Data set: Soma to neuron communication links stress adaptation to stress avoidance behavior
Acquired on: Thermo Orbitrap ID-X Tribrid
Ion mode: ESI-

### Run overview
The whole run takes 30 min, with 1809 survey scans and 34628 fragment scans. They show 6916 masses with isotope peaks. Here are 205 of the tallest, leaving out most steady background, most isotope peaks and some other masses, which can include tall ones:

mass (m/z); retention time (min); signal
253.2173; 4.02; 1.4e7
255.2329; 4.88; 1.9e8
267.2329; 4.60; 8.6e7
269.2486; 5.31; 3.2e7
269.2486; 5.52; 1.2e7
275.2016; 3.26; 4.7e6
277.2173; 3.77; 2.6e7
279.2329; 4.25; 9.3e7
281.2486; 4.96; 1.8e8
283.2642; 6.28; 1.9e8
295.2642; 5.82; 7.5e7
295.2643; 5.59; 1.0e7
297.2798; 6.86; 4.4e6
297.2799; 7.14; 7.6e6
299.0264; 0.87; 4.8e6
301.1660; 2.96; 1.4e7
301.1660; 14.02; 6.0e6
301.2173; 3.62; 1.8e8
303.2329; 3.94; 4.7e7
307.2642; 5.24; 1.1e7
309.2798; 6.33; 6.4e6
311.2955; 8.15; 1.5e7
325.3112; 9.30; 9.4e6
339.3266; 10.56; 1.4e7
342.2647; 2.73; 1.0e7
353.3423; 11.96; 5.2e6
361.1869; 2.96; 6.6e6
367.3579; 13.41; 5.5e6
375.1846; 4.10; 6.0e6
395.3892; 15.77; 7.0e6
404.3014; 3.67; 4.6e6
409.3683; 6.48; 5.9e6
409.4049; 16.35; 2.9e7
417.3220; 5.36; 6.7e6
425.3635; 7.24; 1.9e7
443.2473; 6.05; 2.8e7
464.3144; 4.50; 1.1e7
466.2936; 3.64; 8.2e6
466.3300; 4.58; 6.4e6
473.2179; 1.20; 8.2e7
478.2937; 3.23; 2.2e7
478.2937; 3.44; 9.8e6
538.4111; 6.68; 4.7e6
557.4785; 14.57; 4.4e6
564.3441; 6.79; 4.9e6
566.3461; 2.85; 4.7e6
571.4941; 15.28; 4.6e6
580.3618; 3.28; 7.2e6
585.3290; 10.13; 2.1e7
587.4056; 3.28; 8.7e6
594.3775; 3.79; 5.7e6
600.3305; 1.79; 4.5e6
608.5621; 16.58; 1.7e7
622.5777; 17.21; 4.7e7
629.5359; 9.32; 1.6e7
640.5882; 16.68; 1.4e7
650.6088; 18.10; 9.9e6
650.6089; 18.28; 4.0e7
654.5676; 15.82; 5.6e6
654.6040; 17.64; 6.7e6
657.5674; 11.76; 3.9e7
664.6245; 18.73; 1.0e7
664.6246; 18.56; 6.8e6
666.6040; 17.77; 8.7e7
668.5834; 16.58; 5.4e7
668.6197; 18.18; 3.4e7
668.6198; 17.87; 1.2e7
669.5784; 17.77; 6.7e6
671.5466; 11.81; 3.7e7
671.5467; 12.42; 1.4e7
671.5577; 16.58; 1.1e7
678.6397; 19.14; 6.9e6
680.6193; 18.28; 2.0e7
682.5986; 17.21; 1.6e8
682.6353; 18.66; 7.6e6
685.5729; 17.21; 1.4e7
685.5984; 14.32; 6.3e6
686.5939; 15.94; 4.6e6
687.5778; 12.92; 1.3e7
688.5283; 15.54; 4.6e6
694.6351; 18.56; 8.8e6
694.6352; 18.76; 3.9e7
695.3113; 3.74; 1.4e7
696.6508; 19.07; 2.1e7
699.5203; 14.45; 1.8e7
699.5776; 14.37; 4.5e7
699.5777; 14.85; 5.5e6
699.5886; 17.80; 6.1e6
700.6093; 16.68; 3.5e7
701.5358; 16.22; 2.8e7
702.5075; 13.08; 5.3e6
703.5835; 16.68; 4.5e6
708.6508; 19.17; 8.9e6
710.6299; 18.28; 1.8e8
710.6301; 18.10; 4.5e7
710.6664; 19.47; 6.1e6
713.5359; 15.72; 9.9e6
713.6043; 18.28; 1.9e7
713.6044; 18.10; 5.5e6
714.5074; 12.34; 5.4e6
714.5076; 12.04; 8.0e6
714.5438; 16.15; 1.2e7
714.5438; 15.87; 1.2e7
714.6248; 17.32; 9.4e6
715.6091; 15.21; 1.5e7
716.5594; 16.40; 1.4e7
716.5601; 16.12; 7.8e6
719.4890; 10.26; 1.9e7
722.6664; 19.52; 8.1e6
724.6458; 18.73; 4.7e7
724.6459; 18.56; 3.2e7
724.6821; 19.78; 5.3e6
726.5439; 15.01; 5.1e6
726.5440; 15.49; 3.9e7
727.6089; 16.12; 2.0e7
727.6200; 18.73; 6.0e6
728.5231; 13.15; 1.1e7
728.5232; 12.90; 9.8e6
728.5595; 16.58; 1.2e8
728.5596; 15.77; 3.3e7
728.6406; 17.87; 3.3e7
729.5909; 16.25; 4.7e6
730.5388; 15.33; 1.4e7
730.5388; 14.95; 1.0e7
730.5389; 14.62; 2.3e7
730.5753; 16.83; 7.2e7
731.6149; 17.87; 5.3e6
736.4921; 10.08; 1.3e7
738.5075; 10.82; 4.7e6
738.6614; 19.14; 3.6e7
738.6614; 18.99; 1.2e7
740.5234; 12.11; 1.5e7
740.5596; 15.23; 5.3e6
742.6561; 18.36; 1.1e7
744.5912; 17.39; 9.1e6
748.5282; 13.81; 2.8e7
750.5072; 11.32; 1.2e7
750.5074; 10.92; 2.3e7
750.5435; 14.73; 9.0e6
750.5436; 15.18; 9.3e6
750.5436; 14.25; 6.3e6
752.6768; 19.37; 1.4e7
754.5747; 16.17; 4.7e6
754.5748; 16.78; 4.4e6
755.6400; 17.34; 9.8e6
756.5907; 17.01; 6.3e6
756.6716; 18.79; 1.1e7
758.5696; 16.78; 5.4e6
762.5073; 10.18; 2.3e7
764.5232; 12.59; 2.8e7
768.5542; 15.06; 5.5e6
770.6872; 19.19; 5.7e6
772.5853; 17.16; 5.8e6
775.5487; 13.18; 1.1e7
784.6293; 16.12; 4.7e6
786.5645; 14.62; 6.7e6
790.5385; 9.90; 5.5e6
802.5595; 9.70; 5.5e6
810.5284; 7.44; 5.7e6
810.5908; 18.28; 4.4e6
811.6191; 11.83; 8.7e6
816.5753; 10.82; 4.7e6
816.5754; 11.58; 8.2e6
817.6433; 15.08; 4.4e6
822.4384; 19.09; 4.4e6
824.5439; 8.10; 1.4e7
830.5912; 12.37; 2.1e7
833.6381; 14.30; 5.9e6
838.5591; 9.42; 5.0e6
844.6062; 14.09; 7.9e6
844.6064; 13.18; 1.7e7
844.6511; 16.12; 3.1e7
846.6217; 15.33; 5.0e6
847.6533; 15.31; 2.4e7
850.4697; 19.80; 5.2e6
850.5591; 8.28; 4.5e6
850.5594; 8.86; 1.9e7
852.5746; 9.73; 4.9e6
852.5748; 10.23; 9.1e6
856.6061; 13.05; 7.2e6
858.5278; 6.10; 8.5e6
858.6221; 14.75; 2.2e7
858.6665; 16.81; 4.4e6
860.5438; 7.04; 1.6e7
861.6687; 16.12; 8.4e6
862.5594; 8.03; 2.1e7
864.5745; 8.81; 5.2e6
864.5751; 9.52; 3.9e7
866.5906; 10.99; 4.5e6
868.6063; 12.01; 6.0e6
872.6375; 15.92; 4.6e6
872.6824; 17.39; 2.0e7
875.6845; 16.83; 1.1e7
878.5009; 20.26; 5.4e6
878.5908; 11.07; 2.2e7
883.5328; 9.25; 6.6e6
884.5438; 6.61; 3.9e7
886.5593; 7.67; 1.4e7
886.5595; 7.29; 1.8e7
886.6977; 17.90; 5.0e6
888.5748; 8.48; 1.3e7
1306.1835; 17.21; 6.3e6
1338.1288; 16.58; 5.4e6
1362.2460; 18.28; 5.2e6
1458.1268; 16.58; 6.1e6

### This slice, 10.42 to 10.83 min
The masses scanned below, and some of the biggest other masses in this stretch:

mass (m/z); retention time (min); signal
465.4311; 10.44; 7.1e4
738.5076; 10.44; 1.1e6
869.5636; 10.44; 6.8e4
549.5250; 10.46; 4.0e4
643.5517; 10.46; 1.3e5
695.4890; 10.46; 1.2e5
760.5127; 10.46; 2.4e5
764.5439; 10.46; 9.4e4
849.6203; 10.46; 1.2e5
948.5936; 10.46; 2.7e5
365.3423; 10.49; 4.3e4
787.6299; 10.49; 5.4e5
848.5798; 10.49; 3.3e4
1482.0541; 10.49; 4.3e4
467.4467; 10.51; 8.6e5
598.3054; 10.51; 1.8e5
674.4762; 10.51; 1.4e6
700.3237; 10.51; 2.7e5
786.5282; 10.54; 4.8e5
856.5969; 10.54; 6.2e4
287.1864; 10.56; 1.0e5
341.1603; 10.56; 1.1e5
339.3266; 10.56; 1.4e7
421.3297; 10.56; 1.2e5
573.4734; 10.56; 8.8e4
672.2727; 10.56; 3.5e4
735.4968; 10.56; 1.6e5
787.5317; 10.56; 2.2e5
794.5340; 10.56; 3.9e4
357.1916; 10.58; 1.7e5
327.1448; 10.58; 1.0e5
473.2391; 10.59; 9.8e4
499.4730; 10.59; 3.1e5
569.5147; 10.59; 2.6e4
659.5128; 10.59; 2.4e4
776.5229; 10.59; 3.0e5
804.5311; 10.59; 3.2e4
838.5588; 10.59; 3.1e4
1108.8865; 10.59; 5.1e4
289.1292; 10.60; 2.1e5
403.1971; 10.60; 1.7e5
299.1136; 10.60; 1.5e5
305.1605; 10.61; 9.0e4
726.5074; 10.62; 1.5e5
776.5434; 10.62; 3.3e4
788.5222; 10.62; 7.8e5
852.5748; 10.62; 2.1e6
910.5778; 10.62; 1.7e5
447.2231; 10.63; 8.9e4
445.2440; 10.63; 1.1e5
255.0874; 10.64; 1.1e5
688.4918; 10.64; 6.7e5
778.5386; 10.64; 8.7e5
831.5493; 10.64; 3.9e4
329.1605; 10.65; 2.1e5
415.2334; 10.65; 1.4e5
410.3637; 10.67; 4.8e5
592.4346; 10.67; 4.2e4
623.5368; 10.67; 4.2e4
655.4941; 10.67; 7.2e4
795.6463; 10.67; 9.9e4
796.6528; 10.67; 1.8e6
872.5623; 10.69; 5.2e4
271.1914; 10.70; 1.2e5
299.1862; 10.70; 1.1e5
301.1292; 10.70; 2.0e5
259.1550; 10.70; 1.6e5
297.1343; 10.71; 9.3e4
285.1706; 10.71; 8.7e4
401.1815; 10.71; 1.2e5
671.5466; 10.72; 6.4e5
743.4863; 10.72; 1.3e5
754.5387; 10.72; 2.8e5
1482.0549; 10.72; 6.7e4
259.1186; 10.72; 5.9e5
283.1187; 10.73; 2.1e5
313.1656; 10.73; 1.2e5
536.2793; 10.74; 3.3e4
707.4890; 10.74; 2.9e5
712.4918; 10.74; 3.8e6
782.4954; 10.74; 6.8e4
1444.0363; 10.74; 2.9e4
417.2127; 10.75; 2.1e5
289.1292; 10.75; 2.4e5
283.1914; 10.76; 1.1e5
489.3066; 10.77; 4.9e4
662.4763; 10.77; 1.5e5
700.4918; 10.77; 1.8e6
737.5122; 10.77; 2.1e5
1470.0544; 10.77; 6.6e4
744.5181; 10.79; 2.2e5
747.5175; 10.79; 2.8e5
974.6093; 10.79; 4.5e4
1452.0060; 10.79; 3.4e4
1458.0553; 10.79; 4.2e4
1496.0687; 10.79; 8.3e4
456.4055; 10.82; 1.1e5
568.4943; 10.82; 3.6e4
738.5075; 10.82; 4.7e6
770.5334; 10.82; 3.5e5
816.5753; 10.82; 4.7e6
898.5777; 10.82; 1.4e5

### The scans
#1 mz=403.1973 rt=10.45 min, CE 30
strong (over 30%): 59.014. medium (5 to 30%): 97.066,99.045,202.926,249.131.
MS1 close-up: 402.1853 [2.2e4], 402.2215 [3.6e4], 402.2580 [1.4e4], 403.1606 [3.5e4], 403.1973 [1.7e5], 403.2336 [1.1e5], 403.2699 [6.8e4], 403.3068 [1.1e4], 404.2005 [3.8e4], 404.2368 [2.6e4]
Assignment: Composition C19H31O9-; not identified further. A better scan would help confirm this. The spectrum may be mixed.
Annotated peaks: 59.014 = C2H3O2-; 97.066 = C6H9O-; 99.045 = C5H7O2-

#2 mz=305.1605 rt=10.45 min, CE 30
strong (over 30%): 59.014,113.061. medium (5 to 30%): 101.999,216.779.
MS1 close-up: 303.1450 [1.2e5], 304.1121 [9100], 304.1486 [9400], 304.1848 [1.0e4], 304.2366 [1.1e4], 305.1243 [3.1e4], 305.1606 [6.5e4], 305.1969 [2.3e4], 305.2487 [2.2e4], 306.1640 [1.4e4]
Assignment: Composition C14H25O7-; not identified further. A better scan would help confirm this. The spectrum may be mixed.
Annotated peaks: 59.014 = C2H3O2-; 113.061 = C6H9O2-

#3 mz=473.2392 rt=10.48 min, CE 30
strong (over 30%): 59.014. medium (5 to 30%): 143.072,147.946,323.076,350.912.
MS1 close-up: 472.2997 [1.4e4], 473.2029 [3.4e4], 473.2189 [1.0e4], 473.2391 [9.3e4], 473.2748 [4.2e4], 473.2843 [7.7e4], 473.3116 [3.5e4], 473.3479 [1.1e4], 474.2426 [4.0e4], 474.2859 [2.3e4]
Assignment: Best ion formula, uncertain: C23H37O10-. A better scan would help confirm this. The spectrum may be mixed.
Annotated peaks: 59.014 = C2H3O2-; 143.072 = C7H11O3-

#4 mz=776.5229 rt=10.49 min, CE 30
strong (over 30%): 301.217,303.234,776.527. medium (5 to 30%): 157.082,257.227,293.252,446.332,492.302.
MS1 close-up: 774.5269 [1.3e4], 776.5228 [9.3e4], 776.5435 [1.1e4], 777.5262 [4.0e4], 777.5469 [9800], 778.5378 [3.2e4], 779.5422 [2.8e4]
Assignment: Best ion formula, uncertain: C44H75NO8P-.
Annotated peaks: 257.227 = C19H29-; 301.217 = C20H29O2-; 303.234 = C20H31O2-; 492.302 = C28H45O5P-•; 776.527 = precursor

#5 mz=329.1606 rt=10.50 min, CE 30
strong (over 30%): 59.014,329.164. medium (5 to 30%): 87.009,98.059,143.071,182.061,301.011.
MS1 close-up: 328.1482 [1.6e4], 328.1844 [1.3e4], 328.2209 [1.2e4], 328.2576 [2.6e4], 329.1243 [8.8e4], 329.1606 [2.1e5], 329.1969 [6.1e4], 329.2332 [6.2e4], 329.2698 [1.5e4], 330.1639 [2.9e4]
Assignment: Ranked ion formulas (unconfirmed): C16H25O7- 0.71. Assuming C16H25O7-: fragment formulas: 143.071 C7H11O3-, 87.009 C3H3O3-, 59.014 C2H3O2-. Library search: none. The spectrum may be mixed.

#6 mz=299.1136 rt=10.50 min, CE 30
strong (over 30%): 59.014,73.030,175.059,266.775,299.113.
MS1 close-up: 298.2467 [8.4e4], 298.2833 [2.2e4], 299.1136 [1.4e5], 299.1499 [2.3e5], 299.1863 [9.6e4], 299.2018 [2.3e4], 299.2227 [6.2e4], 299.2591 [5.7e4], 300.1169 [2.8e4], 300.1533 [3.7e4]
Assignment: Best ion formula, uncertain: C14H19O7-. The spectrum may be mixed.
Annotated peaks: 59.014 = C2H3O2-; 73.030 = C3H5O2-; 299.113 = precursor

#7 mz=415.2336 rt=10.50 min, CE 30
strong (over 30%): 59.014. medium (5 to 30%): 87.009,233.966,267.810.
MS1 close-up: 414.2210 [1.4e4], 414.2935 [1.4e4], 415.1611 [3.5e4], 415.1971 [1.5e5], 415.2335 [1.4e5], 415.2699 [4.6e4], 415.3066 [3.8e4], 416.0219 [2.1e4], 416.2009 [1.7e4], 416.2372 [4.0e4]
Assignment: Best ion formula, uncertain: C21H35O8-. The spectrum may be mixed.
Annotated peaks: 59.014 = C2H3O2-; 87.009 = C3H3O3-

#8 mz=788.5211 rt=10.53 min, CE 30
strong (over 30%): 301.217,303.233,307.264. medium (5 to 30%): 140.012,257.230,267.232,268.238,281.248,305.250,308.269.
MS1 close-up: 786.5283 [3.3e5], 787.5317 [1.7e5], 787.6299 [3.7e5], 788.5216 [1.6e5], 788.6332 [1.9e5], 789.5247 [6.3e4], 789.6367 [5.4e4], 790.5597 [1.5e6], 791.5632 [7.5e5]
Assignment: Likely the lipid PE 38:4 (C43H78NO8P, [M+Na-2H]-). Another ion of the same compound would help confirm this. The spectrum may be mixed.
Annotated peaks: 281.248 = C18H33O2-; 301.217 = C20H29O2-; 303.233 = C20H31O2-; 307.264 = C20H35O2-

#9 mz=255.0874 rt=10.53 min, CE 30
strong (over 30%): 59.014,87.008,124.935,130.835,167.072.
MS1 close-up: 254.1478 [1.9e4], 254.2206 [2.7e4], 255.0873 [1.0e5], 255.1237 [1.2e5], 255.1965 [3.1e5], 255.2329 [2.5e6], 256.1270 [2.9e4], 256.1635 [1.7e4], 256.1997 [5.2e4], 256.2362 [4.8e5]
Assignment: Composition C12H15O6-; not identified further. The spectrum may be mixed.

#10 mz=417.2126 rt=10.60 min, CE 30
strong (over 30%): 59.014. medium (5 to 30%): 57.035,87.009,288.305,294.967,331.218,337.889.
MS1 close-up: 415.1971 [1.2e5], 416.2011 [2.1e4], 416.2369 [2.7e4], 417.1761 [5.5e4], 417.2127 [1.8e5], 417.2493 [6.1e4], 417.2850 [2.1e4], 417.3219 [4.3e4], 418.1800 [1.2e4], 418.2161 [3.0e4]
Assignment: Composition C20H33O9-; not identified further.
Annotated peaks: 57.035 = C3H5O-; 59.014 = C2H3O2-; 87.009 = C3H3O3-

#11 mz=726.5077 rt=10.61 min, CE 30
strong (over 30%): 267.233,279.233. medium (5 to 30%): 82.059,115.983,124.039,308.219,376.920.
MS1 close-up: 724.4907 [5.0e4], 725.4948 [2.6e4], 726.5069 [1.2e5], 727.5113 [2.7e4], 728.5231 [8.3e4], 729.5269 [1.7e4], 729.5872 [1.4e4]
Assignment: C40H73NO8P-; most likely C40H74NO8P as [M-H]-. No structure assigned.
Annotated peaks: 267.233 = C17H31O2-; 279.233 = C18H31O2-

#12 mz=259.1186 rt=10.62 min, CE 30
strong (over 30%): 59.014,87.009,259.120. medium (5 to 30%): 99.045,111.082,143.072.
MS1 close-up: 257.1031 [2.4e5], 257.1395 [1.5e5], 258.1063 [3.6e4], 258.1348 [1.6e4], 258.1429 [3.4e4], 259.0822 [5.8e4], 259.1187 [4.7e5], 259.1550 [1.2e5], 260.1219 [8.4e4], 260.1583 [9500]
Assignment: Composition C12H19O6-; not identified further.
Annotated peaks: 59.014 = C2H3O2-; 87.009 = C3H3O3-; 99.045 = C5H7O2-; 111.082 = C7H11O-; 259.120 = precursor

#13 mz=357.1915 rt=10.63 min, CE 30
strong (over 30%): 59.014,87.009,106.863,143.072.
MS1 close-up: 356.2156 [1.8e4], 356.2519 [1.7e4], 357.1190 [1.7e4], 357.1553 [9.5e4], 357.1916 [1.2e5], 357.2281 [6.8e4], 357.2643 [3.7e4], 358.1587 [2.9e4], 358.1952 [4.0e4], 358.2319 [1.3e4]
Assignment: Composition C18H29O7-; not identified further.
Annotated peaks: 59.014 = C2H3O2-; 87.009 = C3H3O3-; 143.072 = C7H11O3-

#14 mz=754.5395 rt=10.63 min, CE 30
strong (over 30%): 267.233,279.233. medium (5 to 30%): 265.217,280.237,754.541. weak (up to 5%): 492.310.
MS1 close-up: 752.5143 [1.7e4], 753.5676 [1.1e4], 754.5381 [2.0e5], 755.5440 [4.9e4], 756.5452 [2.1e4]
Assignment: C42H77NO8P-; most likely C42H78NO8P as [M-H]-. No structure assigned.
Annotated peaks: 265.217 = C17H29O2-; 267.233 = C17H31O2-; 279.233 = C18H31O2-; 492.310 = C24H47NO7P-; 754.541 = precursor

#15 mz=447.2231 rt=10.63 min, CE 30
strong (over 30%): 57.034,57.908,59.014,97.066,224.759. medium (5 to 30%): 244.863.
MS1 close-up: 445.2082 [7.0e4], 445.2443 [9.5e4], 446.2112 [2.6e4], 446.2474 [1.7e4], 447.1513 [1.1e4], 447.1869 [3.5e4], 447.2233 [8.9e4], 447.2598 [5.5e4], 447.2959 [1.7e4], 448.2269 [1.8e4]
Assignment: Composition C21H35O10-; not identified further.
Annotated peaks: 57.034 = C3H5O-; 59.014 = C2H3O2-; 97.066 = C6H9O-

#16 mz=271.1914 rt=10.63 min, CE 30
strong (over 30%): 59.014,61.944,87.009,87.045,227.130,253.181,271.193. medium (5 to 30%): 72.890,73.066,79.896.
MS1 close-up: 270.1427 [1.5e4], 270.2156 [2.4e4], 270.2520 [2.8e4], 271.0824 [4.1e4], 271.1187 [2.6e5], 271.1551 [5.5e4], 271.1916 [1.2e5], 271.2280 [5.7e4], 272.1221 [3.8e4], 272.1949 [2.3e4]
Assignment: Composition C15H27O4-; not identified further.
Annotated peaks: 59.014 = C2H3O2-; 73.066 = C4H9O-; 87.009 = C3H3O3-; 87.045 = C4H7O2-; 253.181 = C15H25O3-; 271.193 = precursor

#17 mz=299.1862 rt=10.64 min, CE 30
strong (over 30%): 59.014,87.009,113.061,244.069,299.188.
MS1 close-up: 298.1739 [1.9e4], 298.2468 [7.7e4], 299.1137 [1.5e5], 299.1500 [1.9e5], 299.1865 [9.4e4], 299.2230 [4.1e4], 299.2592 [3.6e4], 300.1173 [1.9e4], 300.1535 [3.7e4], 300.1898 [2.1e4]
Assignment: Composition C16H27O5-; not identified further.
Annotated peaks: 59.014 = C2H3O2-; 87.009 = C3H3O3-; 113.061 = C6H9O2-; 299.188 = precursor

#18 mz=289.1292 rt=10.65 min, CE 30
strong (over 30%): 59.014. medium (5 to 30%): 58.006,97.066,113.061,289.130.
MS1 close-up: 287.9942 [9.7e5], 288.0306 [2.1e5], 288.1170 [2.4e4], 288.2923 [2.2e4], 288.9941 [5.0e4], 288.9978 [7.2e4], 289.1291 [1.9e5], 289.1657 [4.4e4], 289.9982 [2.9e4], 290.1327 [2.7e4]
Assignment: Composition C13H21O7-; not identified further.
Annotated peaks: 59.014 = C2H3O2-; 97.066 = C6H9O-; 113.061 = C6H9O2-; 289.130 = precursor

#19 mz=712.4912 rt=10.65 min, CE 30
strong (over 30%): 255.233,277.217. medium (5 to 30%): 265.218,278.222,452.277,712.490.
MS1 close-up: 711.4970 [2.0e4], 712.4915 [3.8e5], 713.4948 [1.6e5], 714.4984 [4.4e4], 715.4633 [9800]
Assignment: phosphatidylethanolamine; PE 16:0_18:3; C39H72NO8P; [M-H]-.
Annotated peaks: 255.233 = C16H31O2-; 265.218 = C17H29O2-; 277.217 = C18H29O2-; 712.490 = precursor

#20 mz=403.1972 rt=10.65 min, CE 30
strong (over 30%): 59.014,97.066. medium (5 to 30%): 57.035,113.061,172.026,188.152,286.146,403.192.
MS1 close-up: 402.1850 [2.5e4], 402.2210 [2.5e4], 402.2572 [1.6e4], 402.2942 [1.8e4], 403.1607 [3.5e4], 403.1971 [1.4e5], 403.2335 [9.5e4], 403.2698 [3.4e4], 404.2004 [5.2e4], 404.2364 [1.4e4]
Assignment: Composition C19H31O9-; not identified further.
Annotated peaks: 57.035 = C3H5O-; 59.014 = C2H3O2-; 97.066 = C6H9O-; 113.061 = C6H9O2-

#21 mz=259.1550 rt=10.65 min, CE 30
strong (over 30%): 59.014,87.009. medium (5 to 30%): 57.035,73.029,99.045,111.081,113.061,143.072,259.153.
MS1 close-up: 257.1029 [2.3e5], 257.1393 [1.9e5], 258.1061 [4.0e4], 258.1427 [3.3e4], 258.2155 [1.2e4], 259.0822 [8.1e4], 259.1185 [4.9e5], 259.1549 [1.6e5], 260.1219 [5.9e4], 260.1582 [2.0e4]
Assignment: Composition C13H23O5-; not identified further.
Annotated peaks: 57.035 = C3H5O-; 59.014 = C2H3O2-; 73.029 = C3H5O2-; 87.009 = C3H3O3-; 99.045 = C5H7O2-; 111.081 = C7H11O-; 113.061 = C6H9O2-; 143.072 = C7H11O3-; 259.153 = precursor

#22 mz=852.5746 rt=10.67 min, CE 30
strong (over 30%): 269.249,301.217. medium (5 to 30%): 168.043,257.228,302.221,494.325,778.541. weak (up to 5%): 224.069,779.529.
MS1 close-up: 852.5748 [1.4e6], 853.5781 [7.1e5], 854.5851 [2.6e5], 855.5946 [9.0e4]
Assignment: Fragments are those of a phosphatidylcholine. Mass fits PC 17:0_20:5, C45H80NO8P, as [M+CH3COO]-. Chain lengths come from the fragments; sn-positions and double-bond positions are open.
Annotated peaks: 168.043 = C4H11NO4P-; 224.069 = C7H15NO5P-; 257.228 = C19H29-; 269.249 = C17H33O2-; 301.217 = C20H29O2-; 494.325 = C24H49NO7P-; 778.541 = C44H77NO8P-

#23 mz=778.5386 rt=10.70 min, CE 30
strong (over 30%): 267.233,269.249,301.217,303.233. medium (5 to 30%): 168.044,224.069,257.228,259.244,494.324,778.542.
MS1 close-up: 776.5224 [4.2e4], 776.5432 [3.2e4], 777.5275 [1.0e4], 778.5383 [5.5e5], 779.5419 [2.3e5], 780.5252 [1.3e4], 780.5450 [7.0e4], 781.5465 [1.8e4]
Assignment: Composition C44H77NO8P-; not identified further.
Annotated peaks: 168.044 = C4H11NO4P-; 224.069 = C7H15NO5P-; 257.228 = C19H29-; 259.244 = C19H31-; 267.233 = C17H31O2-; 269.249 = C17H33O2-; 301.217 = C20H29O2-; 303.233 = C20H31O2-; 494.324 = C24H49NO7P-; 778.542 = precursor

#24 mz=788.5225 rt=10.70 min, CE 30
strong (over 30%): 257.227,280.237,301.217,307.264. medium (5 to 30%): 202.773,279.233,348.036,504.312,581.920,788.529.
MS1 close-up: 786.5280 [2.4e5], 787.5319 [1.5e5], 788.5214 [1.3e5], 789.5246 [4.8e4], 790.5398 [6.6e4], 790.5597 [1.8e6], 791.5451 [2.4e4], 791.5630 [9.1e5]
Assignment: Tentatively the lipid PE 40:7 (C45H76NO8P, [M-H]-).
Annotated peaks: 257.227 = C19H29-; 279.233 = C18H31O2-; 301.217 = C20H29O2-; 307.264 = C20H35O2-; 788.529 = precursor

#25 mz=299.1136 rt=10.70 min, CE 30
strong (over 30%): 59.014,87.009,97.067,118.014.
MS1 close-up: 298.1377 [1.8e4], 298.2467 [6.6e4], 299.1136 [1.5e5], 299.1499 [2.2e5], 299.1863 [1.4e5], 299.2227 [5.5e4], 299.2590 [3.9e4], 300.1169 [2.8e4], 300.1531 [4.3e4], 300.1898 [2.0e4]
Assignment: Best ion formula, uncertain: C14H19O7-. The spectrum may be mixed.
Annotated peaks: 59.014 = C2H3O2-; 87.009 = C3H3O3-; 97.067 = C6H9O-

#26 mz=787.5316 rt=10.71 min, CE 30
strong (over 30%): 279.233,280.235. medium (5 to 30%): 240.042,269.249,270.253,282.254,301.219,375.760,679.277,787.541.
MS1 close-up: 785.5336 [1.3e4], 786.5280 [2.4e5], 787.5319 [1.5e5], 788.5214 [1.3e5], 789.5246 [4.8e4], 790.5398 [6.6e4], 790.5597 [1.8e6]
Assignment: Best ion formula, uncertain: C43H78O10P-.

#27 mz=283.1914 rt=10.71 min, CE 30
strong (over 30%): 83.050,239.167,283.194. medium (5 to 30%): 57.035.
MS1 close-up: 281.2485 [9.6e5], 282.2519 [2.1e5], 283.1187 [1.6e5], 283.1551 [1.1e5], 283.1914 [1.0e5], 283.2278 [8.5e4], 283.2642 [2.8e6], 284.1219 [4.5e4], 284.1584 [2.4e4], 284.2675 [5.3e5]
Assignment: Best ion formula, uncertain: C16H27O4-. The spectrum may be mixed.
Annotated peaks: 57.035 = C3H5O-; 83.050 = C5H7O-; 283.194 = precursor

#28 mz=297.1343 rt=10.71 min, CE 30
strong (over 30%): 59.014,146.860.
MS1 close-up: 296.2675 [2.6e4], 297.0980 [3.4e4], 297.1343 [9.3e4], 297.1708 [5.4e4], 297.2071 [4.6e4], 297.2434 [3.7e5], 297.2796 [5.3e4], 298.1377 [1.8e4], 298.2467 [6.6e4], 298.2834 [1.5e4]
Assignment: Best ion formula, uncertain: C15H21O6-. A better scan would help confirm this. The spectrum may be mixed.
Annotated peaks: 59.014 = C2H3O2-

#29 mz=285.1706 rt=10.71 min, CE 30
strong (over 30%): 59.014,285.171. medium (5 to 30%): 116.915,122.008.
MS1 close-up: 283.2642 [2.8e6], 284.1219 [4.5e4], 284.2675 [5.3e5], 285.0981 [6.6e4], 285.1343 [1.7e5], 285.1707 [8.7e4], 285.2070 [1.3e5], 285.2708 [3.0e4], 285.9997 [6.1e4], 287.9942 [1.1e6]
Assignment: Best ion formula, uncertain: C15H25O5-. The spectrum may be mixed.
Annotated peaks: 59.014 = C2H3O2-; 285.171 = precursor

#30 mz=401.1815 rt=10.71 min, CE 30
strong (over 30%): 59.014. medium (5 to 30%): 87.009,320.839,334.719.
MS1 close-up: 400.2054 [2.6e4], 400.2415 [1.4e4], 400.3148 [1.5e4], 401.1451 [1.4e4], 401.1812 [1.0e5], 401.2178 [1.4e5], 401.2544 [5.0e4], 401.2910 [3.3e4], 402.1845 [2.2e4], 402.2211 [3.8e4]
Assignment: Best ion formula, uncertain: C19H29O9-. The spectrum may be mixed.
Annotated peaks: 59.014 = C2H3O2-; 87.009 = C3H3O3-

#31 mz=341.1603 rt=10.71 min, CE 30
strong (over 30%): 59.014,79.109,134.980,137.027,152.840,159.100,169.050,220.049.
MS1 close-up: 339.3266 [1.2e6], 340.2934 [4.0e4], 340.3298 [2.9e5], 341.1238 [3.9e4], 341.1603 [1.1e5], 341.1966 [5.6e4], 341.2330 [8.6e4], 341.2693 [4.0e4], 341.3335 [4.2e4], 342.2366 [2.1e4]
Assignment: Best ion formula, uncertain: C17H25O7-. The spectrum may be mixed.

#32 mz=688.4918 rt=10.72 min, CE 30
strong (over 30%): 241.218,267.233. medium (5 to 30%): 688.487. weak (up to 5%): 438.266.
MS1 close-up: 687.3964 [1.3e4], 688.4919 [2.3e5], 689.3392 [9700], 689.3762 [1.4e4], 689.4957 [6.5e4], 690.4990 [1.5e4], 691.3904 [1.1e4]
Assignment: Likely the lipid PE 32:1 (C37H72NO8P, [M-H]-).
Annotated peaks: 241.218 = C15H29O2-; 267.233 = C17H31O2-; 688.487 = precursor

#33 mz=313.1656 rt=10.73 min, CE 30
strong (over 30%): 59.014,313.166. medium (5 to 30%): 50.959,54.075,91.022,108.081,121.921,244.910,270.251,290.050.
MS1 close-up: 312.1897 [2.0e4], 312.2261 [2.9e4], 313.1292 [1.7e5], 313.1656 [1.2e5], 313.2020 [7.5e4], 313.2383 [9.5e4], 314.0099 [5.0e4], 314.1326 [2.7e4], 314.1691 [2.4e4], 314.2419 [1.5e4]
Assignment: Composition C16H25O6-; not identified further. A better scan would help confirm this. The spectrum may be mixed.

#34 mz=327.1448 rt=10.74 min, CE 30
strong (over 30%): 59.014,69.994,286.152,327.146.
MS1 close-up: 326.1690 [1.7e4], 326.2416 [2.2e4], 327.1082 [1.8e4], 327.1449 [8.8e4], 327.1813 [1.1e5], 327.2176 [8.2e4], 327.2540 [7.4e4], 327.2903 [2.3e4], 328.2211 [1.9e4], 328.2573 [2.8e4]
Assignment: Best ion formula, uncertain: C16H23O7-. A better scan would help confirm this. The spectrum may be mixed.
Annotated peaks: 59.014 = C2H3O2-; 327.146 = precursor

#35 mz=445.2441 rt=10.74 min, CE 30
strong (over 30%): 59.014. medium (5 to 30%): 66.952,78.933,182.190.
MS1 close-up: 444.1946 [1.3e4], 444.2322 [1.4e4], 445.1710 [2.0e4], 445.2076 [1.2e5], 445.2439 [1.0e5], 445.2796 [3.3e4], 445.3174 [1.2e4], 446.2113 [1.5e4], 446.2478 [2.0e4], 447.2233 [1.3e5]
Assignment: Best ion formula, uncertain: C22H37O9-. A better scan would help confirm this. The spectrum may be mixed.
Annotated peaks: 59.014 = C2H3O2-

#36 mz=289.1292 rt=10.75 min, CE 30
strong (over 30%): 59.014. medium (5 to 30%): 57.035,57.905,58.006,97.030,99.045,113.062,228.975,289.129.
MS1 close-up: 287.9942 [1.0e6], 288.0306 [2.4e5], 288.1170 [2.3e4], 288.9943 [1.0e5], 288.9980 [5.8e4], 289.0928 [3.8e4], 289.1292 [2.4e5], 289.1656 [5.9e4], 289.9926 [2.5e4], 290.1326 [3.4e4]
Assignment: Best ion formula, uncertain: C13H21O7-. The spectrum may be mixed.
Annotated peaks: 57.035 = C3H5O-; 59.014 = C2H3O2-; 97.030 = C5H5O2-; 99.045 = C5H7O2-; 113.062 = C6H9O2-; 289.129 = precursor

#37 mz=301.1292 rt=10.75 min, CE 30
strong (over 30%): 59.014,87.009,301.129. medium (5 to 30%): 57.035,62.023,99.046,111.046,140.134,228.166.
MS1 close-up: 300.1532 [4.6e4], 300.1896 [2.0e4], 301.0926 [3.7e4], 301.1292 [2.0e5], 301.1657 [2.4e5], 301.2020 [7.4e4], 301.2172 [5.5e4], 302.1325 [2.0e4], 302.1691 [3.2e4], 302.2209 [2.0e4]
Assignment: Best ion formula, uncertain: C14H21O7-. The spectrum may be mixed.
Annotated peaks: 57.035 = C3H5O-; 59.014 = C2H3O2-; 87.009 = C3H3O3-; 99.046 = C5H7O2-; 111.046 = C6H7O2-; 301.129 = precursor

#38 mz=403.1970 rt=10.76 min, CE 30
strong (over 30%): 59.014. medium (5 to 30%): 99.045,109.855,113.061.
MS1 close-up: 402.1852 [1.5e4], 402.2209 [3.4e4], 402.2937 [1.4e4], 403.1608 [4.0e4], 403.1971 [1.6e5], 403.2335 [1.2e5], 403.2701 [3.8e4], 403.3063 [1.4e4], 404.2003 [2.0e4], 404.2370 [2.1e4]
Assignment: Best ion formula, uncertain: C19H31O9-. The spectrum may be mixed.
Annotated peaks: 59.014 = C2H3O2-; 99.045 = C5H7O2-; 113.061 = C6H9O2-

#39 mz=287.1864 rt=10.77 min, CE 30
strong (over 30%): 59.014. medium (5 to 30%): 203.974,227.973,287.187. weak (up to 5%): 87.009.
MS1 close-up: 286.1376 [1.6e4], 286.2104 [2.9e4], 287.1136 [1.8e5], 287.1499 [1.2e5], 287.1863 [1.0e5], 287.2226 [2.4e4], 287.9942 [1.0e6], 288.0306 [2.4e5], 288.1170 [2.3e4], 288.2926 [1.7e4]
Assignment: Best ion formula, uncertain: C15H27O5-. Another ion of the same compound would help confirm this. The spectrum may be mixed.
Annotated peaks: 59.014 = C2H3O2-; 87.009 = C3H3O3-; 287.187 = precursor

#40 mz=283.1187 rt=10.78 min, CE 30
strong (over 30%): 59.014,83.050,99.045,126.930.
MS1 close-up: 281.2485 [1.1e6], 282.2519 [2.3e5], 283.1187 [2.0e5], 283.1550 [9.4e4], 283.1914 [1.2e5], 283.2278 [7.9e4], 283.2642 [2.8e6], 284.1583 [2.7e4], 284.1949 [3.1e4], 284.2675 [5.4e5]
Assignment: Composition C14H19O6-; not identified further.
Annotated peaks: 59.014 = C2H3O2-; 83.050 = C5H7O-; 99.045 = C5H7O2-

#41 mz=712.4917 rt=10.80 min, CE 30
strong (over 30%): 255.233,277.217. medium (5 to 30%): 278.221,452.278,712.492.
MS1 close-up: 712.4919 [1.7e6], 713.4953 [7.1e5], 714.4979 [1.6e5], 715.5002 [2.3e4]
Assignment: Level 3: PE 16:0_18:3 | C39H72NO8P | [M-H]-.
Annotated peaks: 255.233 = C16H31O2-; 277.217 = C18H29O2-; 452.278 = C21H43NO7P-; 712.492 = precursor

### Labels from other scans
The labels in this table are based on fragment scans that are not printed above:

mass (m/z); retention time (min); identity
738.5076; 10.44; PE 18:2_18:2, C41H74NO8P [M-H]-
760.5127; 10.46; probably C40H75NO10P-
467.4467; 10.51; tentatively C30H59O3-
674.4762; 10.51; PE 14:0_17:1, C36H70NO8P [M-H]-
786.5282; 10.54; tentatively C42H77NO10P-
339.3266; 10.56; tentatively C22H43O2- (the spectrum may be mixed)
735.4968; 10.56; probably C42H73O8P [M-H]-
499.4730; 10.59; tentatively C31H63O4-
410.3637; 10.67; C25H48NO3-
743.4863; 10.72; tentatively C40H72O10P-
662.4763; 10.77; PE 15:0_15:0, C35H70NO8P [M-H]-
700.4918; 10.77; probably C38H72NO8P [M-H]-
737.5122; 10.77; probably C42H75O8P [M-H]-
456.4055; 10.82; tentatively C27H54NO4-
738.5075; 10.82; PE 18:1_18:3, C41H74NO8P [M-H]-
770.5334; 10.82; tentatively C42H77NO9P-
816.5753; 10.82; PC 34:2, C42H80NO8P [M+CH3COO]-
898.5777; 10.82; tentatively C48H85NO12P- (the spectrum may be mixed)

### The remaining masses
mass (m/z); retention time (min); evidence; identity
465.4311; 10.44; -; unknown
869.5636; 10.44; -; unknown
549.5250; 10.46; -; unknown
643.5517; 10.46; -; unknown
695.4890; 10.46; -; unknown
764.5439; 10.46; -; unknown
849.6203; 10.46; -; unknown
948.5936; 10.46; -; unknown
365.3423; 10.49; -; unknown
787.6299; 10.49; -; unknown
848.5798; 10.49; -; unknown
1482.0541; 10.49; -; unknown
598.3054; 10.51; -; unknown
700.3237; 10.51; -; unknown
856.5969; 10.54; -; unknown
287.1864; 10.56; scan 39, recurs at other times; tentatively C15H27O5- (the spectrum may be mixed) (perhaps background, or a peak's tail)
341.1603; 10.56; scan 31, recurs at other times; tentatively C17H25O7- (the spectrum may be mixed) (perhaps background, or a peak's tail)
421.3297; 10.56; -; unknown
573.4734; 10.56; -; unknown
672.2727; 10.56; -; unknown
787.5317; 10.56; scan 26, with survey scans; probably an isotope peak of 786.5282
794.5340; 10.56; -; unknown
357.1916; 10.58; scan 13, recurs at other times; C18H29O7- (perhaps background, or a peak's tail)
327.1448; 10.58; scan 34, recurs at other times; tentatively C16H23O7- (the spectrum may be mixed) (perhaps background, or a peak's tail)
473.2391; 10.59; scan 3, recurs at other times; tentatively C23H37O10- (the spectrum may be mixed) (perhaps background, or a peak's tail)
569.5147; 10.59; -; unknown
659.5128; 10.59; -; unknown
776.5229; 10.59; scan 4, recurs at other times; tentatively C44H75NO8P- (perhaps background, or a peak's tail)
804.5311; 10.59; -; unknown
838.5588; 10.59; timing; probably [M+HCOO]- of the molecule that gives 852.5748 (PC 17:0_20:5)
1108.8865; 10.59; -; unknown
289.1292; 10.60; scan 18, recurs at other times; C13H21O7- (perhaps background, or a peak's tail)
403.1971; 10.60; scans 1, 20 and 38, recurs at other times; probably C19H31O9- (the spectrum may be mixed) (perhaps background, or a peak's tail)
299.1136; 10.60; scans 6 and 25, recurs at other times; tentatively C14H19O7- (the spectrum may be mixed) (perhaps background, or a peak's tail)
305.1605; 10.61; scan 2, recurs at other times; probably C14H25O7- (the spectrum may be mixed) (perhaps background, or a peak's tail)
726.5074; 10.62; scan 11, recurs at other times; probably C40H74NO8P [M-H]- (perhaps background, or a peak's tail)
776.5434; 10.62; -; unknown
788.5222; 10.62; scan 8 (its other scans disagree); likely PE 38:4, C43H78NO8P [M+Na-2H]- (the spectrum may be mixed)
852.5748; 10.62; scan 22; PC 17:0_20:5, C45H80NO8P [M+CH3COO]-
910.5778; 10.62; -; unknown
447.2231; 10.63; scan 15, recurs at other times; C21H35O10- (perhaps background, or a peak's tail)
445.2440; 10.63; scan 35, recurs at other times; tentatively C22H37O9- (the spectrum may be mixed) (perhaps background, or a peak's tail)
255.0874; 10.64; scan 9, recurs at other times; probably C12H15O6- (the spectrum may be mixed) (perhaps background, or a peak's tail)
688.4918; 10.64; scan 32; likely PE 32:1, C37H72NO8P [M-H]-
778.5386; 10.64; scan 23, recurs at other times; C44H77NO8P- (perhaps background, or a peak's tail)
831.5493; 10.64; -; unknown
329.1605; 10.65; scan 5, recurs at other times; unknown (perhaps background, or a peak's tail)
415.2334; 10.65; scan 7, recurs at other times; tentatively C21H35O8- (the spectrum may be mixed) (perhaps background, or a peak's tail)
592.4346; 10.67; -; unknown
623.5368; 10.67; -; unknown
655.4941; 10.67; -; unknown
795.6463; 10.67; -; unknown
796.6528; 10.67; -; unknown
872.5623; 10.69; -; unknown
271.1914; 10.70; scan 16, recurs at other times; C15H27O4- (perhaps background, or a peak's tail)
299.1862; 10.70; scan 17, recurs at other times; C16H27O5- (perhaps background, or a peak's tail)
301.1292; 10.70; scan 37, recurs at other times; tentatively C14H21O7- (the spectrum may be mixed) (perhaps background, or a peak's tail)
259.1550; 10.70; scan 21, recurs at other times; C13H23O5- (perhaps background, or a peak's tail)
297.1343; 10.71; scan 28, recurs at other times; tentatively C15H21O6- (the spectrum may be mixed) (perhaps background, or a peak's tail)
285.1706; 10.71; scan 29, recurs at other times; tentatively C15H25O5- (the spectrum may be mixed) (perhaps background, or a peak's tail)
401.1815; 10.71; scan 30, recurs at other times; tentatively C19H29O9- (the spectrum may be mixed) (perhaps background, or a peak's tail)
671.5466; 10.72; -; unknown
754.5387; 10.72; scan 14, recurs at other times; probably C42H78NO8P [M-H]- (perhaps background, or a peak's tail)
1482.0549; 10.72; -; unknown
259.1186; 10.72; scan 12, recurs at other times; C12H19O6- (perhaps background, or a peak's tail)
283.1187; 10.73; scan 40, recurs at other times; C14H19O6- (perhaps background, or a peak's tail)
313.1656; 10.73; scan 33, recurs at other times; probably C16H25O6- (the spectrum may be mixed) (perhaps background, or a peak's tail)
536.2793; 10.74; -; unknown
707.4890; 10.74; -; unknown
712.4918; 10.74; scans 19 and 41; PE 16:0_18:3, C39H72NO8P [M-H]-
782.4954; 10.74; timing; probably [M-H+CH3COONa]- of the molecule that gives 700.4918 (C38H72NO8P)
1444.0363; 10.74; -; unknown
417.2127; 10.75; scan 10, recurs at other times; C20H33O9- (perhaps background, or a peak's tail)
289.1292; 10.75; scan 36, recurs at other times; tentatively C13H21O7- (the spectrum may be mixed) (perhaps background, or a peak's tail)
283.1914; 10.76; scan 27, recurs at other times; tentatively C16H27O4- (the spectrum may be mixed) (perhaps background, or a peak's tail)
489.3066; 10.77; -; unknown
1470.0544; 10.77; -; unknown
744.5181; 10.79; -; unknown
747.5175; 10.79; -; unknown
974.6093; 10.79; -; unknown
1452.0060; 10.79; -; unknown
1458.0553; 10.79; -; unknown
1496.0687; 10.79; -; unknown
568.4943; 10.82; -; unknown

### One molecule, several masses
- At 10.62 min, 2 masses probably come from one molecule, PC 17:0_20:5 (C45H80NO8P): 852.5748 [M+CH3COO]- and 838.5588 [M+HCOO]-.
- At 10.77 min, 2 masses probably come from one molecule, C38H72NO8P: 700.4918 [M-H]- and 782.4954 [M-H+CH3COONa]-.